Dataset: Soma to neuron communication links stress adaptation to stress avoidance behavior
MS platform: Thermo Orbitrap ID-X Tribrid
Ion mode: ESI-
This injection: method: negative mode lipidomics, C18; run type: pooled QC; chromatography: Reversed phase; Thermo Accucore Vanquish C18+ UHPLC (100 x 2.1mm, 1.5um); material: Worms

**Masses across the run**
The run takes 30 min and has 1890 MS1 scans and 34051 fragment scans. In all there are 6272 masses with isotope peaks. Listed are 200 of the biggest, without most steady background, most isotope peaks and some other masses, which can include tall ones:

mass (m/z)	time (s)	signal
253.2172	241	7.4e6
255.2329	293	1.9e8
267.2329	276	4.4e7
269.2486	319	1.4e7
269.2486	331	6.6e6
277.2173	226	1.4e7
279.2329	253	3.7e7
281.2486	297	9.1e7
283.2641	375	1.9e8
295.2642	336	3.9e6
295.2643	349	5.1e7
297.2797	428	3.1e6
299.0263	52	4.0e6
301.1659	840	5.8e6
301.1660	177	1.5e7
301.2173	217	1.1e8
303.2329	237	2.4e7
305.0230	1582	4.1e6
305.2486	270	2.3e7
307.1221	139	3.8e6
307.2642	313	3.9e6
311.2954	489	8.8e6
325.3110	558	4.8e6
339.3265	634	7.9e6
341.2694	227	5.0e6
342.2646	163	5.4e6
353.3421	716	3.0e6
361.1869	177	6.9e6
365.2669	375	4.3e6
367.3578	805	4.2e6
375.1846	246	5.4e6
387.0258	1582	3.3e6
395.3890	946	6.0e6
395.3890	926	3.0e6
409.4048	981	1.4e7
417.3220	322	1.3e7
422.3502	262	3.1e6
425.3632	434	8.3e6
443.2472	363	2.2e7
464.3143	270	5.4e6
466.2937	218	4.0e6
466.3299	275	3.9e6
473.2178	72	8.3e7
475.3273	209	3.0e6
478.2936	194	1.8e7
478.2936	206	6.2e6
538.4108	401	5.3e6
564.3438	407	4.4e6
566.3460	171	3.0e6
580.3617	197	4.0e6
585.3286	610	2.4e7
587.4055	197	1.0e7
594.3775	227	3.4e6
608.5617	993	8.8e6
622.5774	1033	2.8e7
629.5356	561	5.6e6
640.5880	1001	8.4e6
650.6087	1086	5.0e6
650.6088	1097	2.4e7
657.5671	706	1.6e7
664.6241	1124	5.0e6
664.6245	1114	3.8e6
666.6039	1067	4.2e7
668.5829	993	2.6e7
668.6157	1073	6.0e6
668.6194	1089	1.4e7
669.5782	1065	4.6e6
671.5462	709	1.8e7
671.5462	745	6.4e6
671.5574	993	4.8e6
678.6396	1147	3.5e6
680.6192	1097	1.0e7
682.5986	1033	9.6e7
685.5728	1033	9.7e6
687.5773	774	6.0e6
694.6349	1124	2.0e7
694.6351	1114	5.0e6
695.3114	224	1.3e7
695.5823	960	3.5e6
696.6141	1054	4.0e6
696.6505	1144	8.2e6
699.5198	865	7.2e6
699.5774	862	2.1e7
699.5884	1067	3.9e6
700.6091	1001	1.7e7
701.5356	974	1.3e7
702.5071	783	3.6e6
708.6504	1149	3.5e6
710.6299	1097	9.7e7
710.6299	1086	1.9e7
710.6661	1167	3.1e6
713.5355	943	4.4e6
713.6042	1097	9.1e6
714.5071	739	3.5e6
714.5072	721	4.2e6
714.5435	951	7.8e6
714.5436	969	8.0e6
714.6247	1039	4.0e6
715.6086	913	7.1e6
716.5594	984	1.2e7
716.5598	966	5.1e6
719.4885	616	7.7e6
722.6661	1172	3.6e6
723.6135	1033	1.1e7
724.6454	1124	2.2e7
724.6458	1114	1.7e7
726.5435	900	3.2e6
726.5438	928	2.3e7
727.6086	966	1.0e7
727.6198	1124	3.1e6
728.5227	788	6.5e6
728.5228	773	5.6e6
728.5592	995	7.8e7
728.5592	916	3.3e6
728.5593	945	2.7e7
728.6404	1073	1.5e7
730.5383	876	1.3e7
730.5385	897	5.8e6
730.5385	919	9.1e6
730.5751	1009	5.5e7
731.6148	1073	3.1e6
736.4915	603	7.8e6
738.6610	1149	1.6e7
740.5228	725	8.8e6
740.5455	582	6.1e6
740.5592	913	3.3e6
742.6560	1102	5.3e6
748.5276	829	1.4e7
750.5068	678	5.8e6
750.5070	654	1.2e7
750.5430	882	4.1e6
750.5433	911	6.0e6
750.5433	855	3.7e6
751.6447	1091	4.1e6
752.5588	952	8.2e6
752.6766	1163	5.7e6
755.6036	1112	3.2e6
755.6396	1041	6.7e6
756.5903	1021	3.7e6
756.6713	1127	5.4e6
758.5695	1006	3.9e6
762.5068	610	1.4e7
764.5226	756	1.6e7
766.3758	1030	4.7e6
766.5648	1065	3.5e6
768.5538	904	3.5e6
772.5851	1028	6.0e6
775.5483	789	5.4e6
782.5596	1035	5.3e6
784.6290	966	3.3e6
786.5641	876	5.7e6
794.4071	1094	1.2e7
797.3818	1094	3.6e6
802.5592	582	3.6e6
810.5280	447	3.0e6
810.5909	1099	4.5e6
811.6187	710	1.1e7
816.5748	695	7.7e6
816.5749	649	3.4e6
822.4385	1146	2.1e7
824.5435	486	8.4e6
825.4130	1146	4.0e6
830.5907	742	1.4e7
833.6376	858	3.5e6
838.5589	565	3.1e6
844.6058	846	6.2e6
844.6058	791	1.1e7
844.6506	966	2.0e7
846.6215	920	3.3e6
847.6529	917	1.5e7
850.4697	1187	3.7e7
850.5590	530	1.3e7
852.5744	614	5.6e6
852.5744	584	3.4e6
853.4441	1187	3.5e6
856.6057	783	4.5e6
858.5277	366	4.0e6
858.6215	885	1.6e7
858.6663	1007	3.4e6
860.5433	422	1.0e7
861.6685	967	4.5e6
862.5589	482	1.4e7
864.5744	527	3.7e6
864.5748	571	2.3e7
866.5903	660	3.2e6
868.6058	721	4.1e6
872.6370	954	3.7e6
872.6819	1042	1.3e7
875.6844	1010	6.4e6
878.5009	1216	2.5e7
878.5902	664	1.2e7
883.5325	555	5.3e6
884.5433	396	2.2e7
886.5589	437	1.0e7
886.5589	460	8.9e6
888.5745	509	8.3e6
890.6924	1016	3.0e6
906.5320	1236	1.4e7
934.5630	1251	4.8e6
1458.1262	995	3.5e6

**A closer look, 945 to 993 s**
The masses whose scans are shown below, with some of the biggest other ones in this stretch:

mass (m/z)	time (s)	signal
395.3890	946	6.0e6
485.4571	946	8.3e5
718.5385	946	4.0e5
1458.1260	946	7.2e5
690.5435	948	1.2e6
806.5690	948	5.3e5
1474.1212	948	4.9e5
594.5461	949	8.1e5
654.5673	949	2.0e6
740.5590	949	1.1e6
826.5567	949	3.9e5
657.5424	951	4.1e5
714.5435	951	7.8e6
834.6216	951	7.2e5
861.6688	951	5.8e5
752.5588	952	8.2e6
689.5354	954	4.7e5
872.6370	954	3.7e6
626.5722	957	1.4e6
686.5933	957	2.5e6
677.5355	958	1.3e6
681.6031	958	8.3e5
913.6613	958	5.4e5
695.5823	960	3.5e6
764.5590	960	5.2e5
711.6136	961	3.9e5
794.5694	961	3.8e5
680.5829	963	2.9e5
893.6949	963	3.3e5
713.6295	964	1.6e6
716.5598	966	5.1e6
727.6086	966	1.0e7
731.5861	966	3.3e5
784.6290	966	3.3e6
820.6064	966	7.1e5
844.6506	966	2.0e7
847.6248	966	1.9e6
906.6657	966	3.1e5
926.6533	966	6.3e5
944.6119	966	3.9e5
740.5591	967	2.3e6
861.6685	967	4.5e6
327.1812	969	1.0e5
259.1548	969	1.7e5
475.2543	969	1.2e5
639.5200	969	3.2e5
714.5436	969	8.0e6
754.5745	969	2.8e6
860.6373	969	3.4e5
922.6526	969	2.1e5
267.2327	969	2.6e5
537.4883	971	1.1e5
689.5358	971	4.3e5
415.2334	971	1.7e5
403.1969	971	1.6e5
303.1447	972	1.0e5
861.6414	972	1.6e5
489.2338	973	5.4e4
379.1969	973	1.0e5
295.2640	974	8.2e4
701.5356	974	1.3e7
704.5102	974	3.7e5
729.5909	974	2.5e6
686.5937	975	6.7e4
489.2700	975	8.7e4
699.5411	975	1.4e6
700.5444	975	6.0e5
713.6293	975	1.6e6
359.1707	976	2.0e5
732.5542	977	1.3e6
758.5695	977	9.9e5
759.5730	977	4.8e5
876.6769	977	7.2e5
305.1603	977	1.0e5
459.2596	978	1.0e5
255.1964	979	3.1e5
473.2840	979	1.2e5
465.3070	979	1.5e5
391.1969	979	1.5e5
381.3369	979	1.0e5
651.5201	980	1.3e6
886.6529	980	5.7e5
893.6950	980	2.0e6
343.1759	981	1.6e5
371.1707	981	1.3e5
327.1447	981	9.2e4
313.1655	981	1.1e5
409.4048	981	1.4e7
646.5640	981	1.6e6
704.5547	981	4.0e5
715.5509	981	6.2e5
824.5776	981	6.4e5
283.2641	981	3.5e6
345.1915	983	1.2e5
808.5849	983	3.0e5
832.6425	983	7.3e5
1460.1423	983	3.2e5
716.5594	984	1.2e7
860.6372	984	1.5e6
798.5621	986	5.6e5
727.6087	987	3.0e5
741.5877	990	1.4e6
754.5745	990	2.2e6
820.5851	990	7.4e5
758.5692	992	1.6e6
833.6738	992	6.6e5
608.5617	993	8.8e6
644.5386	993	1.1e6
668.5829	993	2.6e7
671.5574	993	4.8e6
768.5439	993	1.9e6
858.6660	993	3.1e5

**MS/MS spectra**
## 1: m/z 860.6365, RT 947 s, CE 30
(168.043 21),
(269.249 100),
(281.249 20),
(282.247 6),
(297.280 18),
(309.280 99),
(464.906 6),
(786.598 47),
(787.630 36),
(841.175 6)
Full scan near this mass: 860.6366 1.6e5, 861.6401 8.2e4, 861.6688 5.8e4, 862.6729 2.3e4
phosphatidylcholine; PC 17:0_20:1; C45H88NO8P; [M+CH3COO]-.
Annotated peaks:
  309.280 C20H37O2-
  297.280 C19H37O2-
  281.249 C18H33O2-
  269.249 C17H33O2-
  168.043 C4H11NO4P-

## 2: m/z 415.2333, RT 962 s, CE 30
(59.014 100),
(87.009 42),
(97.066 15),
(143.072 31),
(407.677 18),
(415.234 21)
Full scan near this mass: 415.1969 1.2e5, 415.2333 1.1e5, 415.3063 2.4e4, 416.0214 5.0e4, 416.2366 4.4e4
The ion is C21H35O8-. Confidence 0.98.
Annotated peaks:
  415.234 precursor
  143.072 C7H11O3-
  97.066 C6H9O-
  87.009 C3H3O3-
  59.014 C2H3O2-

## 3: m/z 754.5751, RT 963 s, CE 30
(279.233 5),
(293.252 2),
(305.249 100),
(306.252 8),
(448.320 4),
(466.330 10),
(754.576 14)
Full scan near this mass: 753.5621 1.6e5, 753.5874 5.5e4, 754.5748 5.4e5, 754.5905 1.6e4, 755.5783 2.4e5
C43H81NO7P-; most likely C43H82NO7P as [M-H]-. No structure assigned. Confidence 0.99.
Annotated peaks:
  754.576 precursor
  466.330 C23H49NO6P-
  305.249 C20H33O2-
  279.233 C18H31O2-

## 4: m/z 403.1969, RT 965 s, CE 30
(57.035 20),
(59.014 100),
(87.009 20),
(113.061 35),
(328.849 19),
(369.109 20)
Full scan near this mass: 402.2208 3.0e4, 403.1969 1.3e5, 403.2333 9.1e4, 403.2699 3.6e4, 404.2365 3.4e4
The ion is C19H31O9-. Confidence 0.96.
Annotated peaks:
  113.061 C6H9O2-
  87.009 C3H3O3-
  59.014 C2H3O2-
  57.035 C3H5O-

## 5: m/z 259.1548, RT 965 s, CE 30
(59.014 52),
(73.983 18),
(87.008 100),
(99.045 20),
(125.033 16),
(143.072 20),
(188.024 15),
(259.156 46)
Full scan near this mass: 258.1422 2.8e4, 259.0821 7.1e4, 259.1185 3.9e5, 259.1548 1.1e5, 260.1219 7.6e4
The ion is C13H23O5-. Confidence 1.00.
Annotated peaks:
  259.156 precursor
  143.072 C7H11O3-
  99.045 C5H7O2-
  87.008 C3H3O3-
  59.014 C2H3O2-

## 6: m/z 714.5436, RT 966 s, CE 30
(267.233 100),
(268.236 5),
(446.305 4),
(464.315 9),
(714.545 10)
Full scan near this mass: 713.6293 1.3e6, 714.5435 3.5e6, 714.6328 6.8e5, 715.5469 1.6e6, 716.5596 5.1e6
C40H77NO7P-; most likely C40H78NO7P as [M-H]-. No structure assigned. Confidence 0.99.
Annotated peaks:
  714.545 precursor
  464.315 C23H47NO6P-
  267.233 C17H31O2-

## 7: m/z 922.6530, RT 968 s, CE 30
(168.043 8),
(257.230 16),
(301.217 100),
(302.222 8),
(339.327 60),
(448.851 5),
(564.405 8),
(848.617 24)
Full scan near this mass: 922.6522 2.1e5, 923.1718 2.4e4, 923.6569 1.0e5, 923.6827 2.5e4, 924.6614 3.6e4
Lipid: PC 20:5_22:0 (C50H90NO8P, [M+CH3COO]-).
Annotated peaks:
  848.617 C49H87NO8P- (C3H6O2 lost)
  339.327 C22H43O2-
  301.217 C20H29O2-
  168.043 C4H11NO4P-

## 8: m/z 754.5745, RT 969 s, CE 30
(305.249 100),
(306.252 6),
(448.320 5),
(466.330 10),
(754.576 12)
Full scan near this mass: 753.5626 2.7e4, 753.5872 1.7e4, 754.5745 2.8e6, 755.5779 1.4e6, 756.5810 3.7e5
C43H81NO7P-; most likely C43H82NO7P as [M-H]-. No structure assigned. Confidence 0.99.
Annotated peaks:
  754.576 precursor
  466.330 C23H49NO6P-
  448.320 C23H47NO5P-
  305.249 C20H33O2-

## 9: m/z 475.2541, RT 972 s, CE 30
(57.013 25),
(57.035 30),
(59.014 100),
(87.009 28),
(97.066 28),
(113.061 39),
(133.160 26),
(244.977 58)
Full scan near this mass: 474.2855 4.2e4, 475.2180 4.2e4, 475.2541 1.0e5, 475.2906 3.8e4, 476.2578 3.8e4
Best ion formula, uncertain: C23H39O10-. This scan alone may not settle the call. Confidence 0.81.
Annotated peaks:
  113.061 C6H9O2-
  97.066 C6H9O-
  87.009 C3H3O3-
  59.014 C2H3O2-
  57.035 C3H5O-

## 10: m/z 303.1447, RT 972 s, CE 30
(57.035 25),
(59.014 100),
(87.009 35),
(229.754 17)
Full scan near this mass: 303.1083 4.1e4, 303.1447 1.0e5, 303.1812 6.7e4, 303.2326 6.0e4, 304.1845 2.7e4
The ion is C14H23O7-. This scan alone may not settle the call. Confidence 0.96. The spectrum may be mixed.
Annotated peaks:
  87.009 C3H3O3-
  59.014 C2H3O2-
  57.035 C3H5O-

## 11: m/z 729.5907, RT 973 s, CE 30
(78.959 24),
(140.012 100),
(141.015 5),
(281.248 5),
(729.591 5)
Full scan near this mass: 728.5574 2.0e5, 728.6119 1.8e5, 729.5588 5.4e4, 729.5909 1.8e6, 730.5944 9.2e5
The ion is C41H82N2O6P-. Confidence 0.98. Likely class: Organic phosphoric acids and derivatives.
Annotated peaks:
  729.591 precursor
  281.248 C18H33O2-
  140.012 C2H7NO4P-
  78.959 O3P-

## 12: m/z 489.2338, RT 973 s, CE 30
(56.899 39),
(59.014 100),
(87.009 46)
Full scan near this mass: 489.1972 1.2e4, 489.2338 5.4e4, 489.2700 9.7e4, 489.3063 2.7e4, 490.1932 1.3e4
Best ion formula, uncertain: C23H37O11-. This scan alone may not settle the call. Confidence 0.83. The spectrum may be mixed.
Annotated peaks:
  87.009 C3H3O3-
  59.014 C2H3O2-

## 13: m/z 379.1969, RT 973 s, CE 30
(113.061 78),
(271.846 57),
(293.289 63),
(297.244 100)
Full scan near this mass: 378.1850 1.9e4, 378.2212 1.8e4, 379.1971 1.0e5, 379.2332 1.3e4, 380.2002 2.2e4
Best ion formula, uncertain: C17H31O9-. This scan alone may not settle the call. Some main peaks are unassigned, so the spectrum may be mixed.

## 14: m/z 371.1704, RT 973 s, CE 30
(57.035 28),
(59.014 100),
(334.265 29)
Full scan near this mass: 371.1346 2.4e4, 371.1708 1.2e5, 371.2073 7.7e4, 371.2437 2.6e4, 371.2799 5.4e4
Best ion formula, uncertain: C18H27O8-. Confidence 0.90. The spectrum may be mixed.
Annotated peaks:
  59.014 C2H3O2-
  57.035 C3H5O-

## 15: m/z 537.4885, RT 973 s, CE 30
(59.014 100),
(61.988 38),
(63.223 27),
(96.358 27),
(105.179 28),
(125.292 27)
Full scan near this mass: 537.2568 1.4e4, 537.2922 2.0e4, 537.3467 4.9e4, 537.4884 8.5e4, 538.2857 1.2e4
The ion is C34H65O4-. This scan alone may not settle the call. Some main peaks are unassigned, so the spectrum may be mixed. The spectrum may be mixed.

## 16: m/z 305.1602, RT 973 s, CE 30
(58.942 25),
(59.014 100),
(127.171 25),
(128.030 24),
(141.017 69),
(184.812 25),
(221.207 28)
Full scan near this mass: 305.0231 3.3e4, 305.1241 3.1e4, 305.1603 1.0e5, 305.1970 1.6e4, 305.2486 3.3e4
Best ion formula, uncertain: C14H25O7-. This scan alone may not settle the call. Some main peaks are unassigned, so the spectrum may be mixed. The spectrum may be mixed.

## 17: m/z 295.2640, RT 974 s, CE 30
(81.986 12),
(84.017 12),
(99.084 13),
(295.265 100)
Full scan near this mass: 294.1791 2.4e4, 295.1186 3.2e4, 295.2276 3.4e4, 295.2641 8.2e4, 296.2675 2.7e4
The ion is C19H35O2-. Possibly formed in the source. The spectrum may be mixed.

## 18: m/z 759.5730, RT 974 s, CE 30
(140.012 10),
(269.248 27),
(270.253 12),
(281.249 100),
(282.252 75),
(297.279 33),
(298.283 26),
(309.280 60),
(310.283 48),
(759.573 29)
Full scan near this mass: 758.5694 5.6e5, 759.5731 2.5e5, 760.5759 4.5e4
Likely the lipid PE 37:1 (C42H82NO8P, [M-H]-). What was isolated is the M+1 isotope of that ion. Confidence 0.87.

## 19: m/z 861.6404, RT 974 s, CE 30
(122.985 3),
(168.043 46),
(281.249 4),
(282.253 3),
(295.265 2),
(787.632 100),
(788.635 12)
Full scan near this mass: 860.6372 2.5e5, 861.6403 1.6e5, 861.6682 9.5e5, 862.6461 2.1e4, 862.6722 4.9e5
The ion is C47H91NO10P-. What was isolated is the M+1 isotope of that ion. The spectrum may be mixed.

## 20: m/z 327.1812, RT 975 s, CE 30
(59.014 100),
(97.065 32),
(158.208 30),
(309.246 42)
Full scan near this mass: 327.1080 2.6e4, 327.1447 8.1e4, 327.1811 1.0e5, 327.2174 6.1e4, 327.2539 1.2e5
Best ion formula, uncertain: C17H27O6-. Confidence 0.52. The spectrum may be mixed.
Annotated peaks:
  97.065 C6H9O-
  59.014 C2H3O2-

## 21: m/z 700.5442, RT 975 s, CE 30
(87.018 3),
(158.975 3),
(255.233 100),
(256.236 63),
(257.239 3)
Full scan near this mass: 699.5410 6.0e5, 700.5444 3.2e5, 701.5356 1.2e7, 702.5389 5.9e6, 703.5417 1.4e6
Best ion formula, uncertain: C40H75O9-. What was isolated is the M+1 isotope of that ion. Confidence 0.71.

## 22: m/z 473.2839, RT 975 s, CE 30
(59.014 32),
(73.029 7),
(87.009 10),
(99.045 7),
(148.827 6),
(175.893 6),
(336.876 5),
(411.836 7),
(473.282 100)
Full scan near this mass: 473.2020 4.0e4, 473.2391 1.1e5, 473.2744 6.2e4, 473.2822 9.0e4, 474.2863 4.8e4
Unassigned. The spectrum may be mixed.

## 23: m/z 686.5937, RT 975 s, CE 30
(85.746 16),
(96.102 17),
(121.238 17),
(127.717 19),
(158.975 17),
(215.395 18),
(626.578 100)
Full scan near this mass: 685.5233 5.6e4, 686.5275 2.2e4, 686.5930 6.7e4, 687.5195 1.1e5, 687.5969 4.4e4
Best ion formula, uncertain: C40H80NO7-.

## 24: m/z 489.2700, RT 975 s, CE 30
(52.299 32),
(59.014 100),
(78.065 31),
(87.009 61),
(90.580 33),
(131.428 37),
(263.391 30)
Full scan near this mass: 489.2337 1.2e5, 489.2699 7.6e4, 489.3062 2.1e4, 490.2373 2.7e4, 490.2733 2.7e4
Best ion formula, uncertain: C24H41O10-. This scan alone may not settle the call. Some main peaks are unassigned, so the spectrum may be mixed. The spectrum may be mixed.

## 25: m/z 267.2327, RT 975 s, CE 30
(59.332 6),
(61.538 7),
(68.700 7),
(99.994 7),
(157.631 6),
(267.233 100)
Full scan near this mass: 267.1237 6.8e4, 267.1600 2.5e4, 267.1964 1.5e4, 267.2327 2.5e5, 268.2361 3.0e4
The ion is C17H31O2-. Possibly formed in the source.

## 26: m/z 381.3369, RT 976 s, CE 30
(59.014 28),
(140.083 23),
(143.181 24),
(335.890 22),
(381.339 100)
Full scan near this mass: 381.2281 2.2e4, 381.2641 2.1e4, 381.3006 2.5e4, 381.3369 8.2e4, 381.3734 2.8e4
The ion is C24H45O3-. Confidence 0.95.
Annotated peaks:
  381.339 precursor
  143.181 C10H23-
  59.014 C2H3O2-

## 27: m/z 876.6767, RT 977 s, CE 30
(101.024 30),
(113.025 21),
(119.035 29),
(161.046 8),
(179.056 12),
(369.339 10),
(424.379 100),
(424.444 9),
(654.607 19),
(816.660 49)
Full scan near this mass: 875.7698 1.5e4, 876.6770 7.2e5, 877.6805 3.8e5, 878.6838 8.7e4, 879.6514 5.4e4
C48H94NO12-; most likely C46H91NO10 as [M+CH3COO]-. No structure assigned. Confidence 0.96.
Annotated peaks:
  424.379 C26H50NO3-
  369.339 C26H43N-•
  179.056 C6H11O6-
  161.046 C6H9O5-
  119.035 C4H7O4-
  113.025 C5H5O3-
  101.024 C4H5O3-

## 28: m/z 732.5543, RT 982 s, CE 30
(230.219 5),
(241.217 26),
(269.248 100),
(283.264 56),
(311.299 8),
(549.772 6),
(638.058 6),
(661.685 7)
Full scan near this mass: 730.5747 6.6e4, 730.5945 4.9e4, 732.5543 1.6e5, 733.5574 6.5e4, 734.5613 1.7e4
C40H79NO8P-; most likely C40H80NO8P as [M-H]-. No structure assigned. Confidence 0.98.
Annotated peaks:
  283.264 C18H35O2-
  269.248 C17H33O2-
  241.217 C15H29O2-

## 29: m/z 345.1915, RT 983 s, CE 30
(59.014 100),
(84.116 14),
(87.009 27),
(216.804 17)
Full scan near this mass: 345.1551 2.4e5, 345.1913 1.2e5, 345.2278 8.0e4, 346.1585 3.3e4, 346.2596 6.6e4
Best ion formula, uncertain: C17H29O7-. Confidence 0.74. The spectrum may be mixed.
Annotated peaks:
  87.009 C3H3O3-
  59.014 C2H3O2-

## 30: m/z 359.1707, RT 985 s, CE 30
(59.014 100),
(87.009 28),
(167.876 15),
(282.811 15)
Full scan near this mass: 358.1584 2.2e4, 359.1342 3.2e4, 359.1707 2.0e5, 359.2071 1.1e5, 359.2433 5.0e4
Best ion formula, uncertain: C17H27O8-. Confidence 0.88.
Annotated peaks:
  87.009 C3H3O3-
  59.014 C2H3O2-

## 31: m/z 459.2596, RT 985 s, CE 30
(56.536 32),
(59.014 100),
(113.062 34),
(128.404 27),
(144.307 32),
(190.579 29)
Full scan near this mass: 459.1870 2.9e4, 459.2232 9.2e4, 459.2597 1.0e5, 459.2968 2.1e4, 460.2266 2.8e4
Best ion formula, uncertain: C23H39O9-. Confidence 0.62. The spectrum may be mixed.
Annotated peaks:
  113.062 C6H9O2-
  59.014 C2H3O2-

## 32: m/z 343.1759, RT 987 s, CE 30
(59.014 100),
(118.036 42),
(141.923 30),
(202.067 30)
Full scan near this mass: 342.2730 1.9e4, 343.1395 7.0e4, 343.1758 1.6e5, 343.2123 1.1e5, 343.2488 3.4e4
Best ion formula, uncertain: C17H27O7-. The spectrum may be mixed.

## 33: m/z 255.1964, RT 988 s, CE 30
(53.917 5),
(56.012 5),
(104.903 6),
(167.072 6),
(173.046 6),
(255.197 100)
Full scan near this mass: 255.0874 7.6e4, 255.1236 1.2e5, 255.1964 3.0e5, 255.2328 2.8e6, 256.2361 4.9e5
Best ion formula, uncertain: C15H27O3-. This scan alone may not settle the call. The spectrum may be mixed.

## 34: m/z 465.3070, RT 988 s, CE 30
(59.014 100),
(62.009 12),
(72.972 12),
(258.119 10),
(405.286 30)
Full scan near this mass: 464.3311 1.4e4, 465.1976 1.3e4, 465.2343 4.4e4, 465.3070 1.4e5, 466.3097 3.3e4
Candidate ion formulas, none certain: C23H45O9-, score 0.28. Neutral losses: C2H4O2 to 405.286.

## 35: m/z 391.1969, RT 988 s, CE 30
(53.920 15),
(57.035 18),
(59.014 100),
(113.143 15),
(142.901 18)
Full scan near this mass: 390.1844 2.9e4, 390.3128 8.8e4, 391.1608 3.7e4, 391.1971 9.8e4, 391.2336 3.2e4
Best ion formula, uncertain: C18H31O9-. Confidence 0.85. The spectrum may be mixed.
Annotated peaks:
  59.014 C2H3O2-
  57.035 C3H5O-

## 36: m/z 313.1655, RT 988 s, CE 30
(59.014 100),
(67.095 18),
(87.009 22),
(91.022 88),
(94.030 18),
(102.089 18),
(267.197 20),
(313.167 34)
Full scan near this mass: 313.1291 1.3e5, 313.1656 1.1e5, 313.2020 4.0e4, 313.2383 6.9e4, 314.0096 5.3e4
Best ion formula, uncertain: C16H25O6-. This scan alone may not settle the call. The spectrum may be mixed.

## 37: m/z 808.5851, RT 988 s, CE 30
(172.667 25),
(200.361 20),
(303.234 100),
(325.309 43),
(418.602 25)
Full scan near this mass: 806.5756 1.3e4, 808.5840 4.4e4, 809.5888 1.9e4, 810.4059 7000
The ion is C46H83NO8P-.

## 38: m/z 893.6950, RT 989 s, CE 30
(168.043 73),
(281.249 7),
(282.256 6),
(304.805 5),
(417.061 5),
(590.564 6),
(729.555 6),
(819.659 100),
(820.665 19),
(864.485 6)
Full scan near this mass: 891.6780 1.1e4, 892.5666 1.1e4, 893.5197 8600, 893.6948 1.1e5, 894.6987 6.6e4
Tentatively the lipid SM 41:0;O4 (C46H95N2O8P, [M+CH3COO]-). Confidence 0.93.
Annotated peaks:
  819.659 C45H92N2O8P- (C3H6O2 lost)
  590.564 C35H77NO3P-
  281.249 C18H33O2-
  168.043 C4H11NO4P-

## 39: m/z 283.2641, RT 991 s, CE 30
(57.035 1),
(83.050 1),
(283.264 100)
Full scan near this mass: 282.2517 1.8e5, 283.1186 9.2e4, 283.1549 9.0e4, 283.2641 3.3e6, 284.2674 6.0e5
C18H35O2-; most likely C18H36O2 as [M-H]-. No structure assigned. Confidence 0.92. Likely class: Fatty Acyls. This scan alone may not settle the call.
Annotated peaks:
  283.264 precursor
  83.050 C5H7O-
  57.035 C3H5O-

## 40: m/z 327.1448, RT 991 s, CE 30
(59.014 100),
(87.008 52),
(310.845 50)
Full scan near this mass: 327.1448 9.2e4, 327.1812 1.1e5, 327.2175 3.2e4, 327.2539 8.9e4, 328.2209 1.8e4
Best ion formula, uncertain: C16H23O7-. This scan alone may not settle the call. Confidence 0.84. The spectrum may be mixed.
Annotated peaks:
  87.008 C3H3O3-
  59.014 C2H3O2-

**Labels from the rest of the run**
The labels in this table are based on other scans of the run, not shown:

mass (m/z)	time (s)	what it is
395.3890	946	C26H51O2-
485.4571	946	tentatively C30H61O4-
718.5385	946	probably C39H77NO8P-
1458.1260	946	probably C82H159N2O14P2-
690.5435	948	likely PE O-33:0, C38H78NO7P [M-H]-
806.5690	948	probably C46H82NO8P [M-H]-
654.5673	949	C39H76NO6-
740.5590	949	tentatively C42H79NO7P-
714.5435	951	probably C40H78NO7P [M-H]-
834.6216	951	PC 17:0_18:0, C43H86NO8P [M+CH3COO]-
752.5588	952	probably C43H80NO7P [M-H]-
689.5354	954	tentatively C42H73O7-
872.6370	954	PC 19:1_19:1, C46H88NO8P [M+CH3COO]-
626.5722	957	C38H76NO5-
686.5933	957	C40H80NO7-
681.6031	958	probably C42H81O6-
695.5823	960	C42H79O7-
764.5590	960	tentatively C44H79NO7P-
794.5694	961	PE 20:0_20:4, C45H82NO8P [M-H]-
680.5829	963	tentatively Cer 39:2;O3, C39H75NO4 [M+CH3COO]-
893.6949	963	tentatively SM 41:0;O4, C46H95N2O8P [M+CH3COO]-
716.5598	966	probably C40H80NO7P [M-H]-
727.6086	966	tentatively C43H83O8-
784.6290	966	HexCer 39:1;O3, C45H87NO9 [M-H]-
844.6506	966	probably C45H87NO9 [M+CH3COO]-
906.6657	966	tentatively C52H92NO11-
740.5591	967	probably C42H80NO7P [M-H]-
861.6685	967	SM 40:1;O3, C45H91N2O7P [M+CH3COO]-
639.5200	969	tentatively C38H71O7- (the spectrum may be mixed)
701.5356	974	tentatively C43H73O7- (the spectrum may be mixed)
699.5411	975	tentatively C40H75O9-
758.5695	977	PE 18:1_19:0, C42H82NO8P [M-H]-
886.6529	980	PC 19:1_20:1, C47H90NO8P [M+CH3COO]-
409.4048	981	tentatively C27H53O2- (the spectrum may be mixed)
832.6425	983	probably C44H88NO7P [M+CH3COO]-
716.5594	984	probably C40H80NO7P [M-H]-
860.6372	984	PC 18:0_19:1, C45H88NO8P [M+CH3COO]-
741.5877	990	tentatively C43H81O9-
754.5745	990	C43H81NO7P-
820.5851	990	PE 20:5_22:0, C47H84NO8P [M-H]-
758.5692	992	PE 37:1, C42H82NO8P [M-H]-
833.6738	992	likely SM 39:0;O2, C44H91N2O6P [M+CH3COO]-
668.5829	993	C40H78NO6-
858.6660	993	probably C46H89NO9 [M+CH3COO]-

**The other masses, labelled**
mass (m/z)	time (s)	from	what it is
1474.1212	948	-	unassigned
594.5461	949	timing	probably [M-H]- of the molecule that gives 654.5673 (C37H73NO4)
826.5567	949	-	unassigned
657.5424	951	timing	probably [M+NO3]- of the molecule that gives 654.5673 (C37H73NO4)
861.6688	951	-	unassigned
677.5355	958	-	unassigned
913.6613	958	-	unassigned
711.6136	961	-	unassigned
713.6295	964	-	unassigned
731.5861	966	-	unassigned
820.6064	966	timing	probably [M+Cl]- of the molecule that gives 784.6290 (HexCer 39:1;O3)
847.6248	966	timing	probably [M+NO3]- of the molecule that gives 784.6290 (HexCer 39:1;O3)
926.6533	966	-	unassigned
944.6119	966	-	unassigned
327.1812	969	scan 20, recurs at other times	tentatively C17H27O6- (the spectrum may be mixed) (perhaps background, or a peak's tail)
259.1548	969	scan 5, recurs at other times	C13H23O5- (perhaps background, or a peak's tail)
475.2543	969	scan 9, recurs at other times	tentatively C23H39O10- (perhaps background, or a peak's tail)
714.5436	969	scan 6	probably C40H78NO7P [M-H]-
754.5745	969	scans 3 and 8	probably C43H82NO7P [M-H]-
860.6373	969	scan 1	PC 17:0_20:1, C45H88NO8P [M+CH3COO]-
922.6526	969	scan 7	PC 20:5_22:0, C50H90NO8P [M+CH3COO]-
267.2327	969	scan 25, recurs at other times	probably C17H31O2- (perhaps background, or a peak's tail)
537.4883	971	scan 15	probably C34H65O4- (the spectrum may be mixed)
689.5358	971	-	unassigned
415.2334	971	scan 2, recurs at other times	C21H35O8- (perhaps background, or a peak's tail)
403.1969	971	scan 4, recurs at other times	C19H31O9- (perhaps background, or a peak's tail)
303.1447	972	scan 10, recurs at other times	probably C14H23O7- (the spectrum may be mixed) (perhaps background, or a peak's tail)
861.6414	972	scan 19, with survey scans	probably an isotope peak of 860.6373
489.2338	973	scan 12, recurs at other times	tentatively C23H37O11- (the spectrum may be mixed) (perhaps background, or a peak's tail)
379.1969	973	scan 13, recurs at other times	tentatively C17H31O9- (the spectrum may be mixed) (perhaps background, or a peak's tail)
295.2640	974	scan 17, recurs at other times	probably C19H35O2- (the spectrum may be mixed) (perhaps background, or a peak's tail)
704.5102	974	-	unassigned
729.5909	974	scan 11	C41H82N2O6P-
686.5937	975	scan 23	tentatively C40H80NO7-
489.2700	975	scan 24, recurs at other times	tentatively C24H41O10- (the spectrum may be mixed) (perhaps background, or a peak's tail)
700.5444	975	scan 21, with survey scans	probably an isotope peak of 699.5411
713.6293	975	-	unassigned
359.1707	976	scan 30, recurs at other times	tentatively C17H27O8- (perhaps background, or a peak's tail)
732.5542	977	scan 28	probably C40H80NO8P [M-H]-
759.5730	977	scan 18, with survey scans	probably an isotope peak of 758.5695
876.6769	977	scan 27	probably C46H91NO10 [M+CH3COO]-
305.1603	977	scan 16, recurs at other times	tentatively C14H25O7- (the spectrum may be mixed) (perhaps background, or a peak's tail)
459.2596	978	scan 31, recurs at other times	tentatively C23H39O9- (the spectrum may be mixed) (perhaps background, or a peak's tail)
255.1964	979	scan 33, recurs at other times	tentatively C15H27O3- (the spectrum may be mixed) (perhaps background, or a peak's tail)
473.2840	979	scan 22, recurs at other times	unassigned (perhaps background, or a peak's tail)
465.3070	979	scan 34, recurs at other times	unassigned (perhaps background, or a peak's tail)
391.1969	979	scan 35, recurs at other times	tentatively C18H31O9- (the spectrum may be mixed) (perhaps background, or a peak's tail)
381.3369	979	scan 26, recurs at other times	C24H45O3- (perhaps background, or a peak's tail)
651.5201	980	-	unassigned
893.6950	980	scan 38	tentatively SM 41:0;O4, C46H95N2O8P [M+CH3COO]-
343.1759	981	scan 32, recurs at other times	tentatively C17H27O7- (the spectrum may be mixed) (perhaps background, or a peak's tail)
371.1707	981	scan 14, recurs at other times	tentatively C18H27O8- (the spectrum may be mixed) (perhaps background, or a peak's tail)
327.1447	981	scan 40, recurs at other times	tentatively C16H23O7- (the spectrum may be mixed) (perhaps background, or a peak's tail)
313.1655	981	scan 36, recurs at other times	tentatively C16H25O6- (the spectrum may be mixed) (perhaps background, or a peak's tail)
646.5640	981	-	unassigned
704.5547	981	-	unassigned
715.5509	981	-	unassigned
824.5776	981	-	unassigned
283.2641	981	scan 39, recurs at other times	probably C18H36O2 [M-H]- (perhaps background, or a peak's tail)
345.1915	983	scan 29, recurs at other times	tentatively C17H29O7- (the spectrum may be mixed) (perhaps background, or a peak's tail)
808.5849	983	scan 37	probably C46H83NO8P-
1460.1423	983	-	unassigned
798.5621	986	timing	probably [M-H+CH3COONa]- of the molecule that gives 716.5594 (C40H80NO7P)
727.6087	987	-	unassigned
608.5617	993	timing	probably [M-H]- of the molecule that gives 668.5829 (C38H75NO4)
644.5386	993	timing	probably [M+Cl]- of the molecule that gives 668.5829 (C38H75NO4)
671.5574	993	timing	probably [M+NO3]- of the molecule that gives 668.5829 (C38H75NO4)
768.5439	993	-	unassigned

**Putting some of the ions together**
- At 949 s, 3 masses probably come from one molecule, C37H73NO4: 654.5673 [M+CH3COO]-, 594.5461 [M-H]- and 657.5424 [M+NO3]-.
- At 966 s, 3 masses probably come from one molecule, HexCer 39:1;O3 (C45H87NO9): 784.6290 [M-H]-, 820.6064 [M+Cl]- and 847.6248 [M+NO3]-.
- At 984 s, 2 masses probably come from one molecule, C40H80NO7P: 716.5594 [M-H]- and 798.5621 [M-H+CH3COONa]-.
- At 993 s, 4 masses probably come from one molecule, C38H75NO4: 668.5829 [M+CH3COO]-, 608.5617 [M-H]-, 644.5386 [M+Cl]- and 671.5574 [M+NO3]-.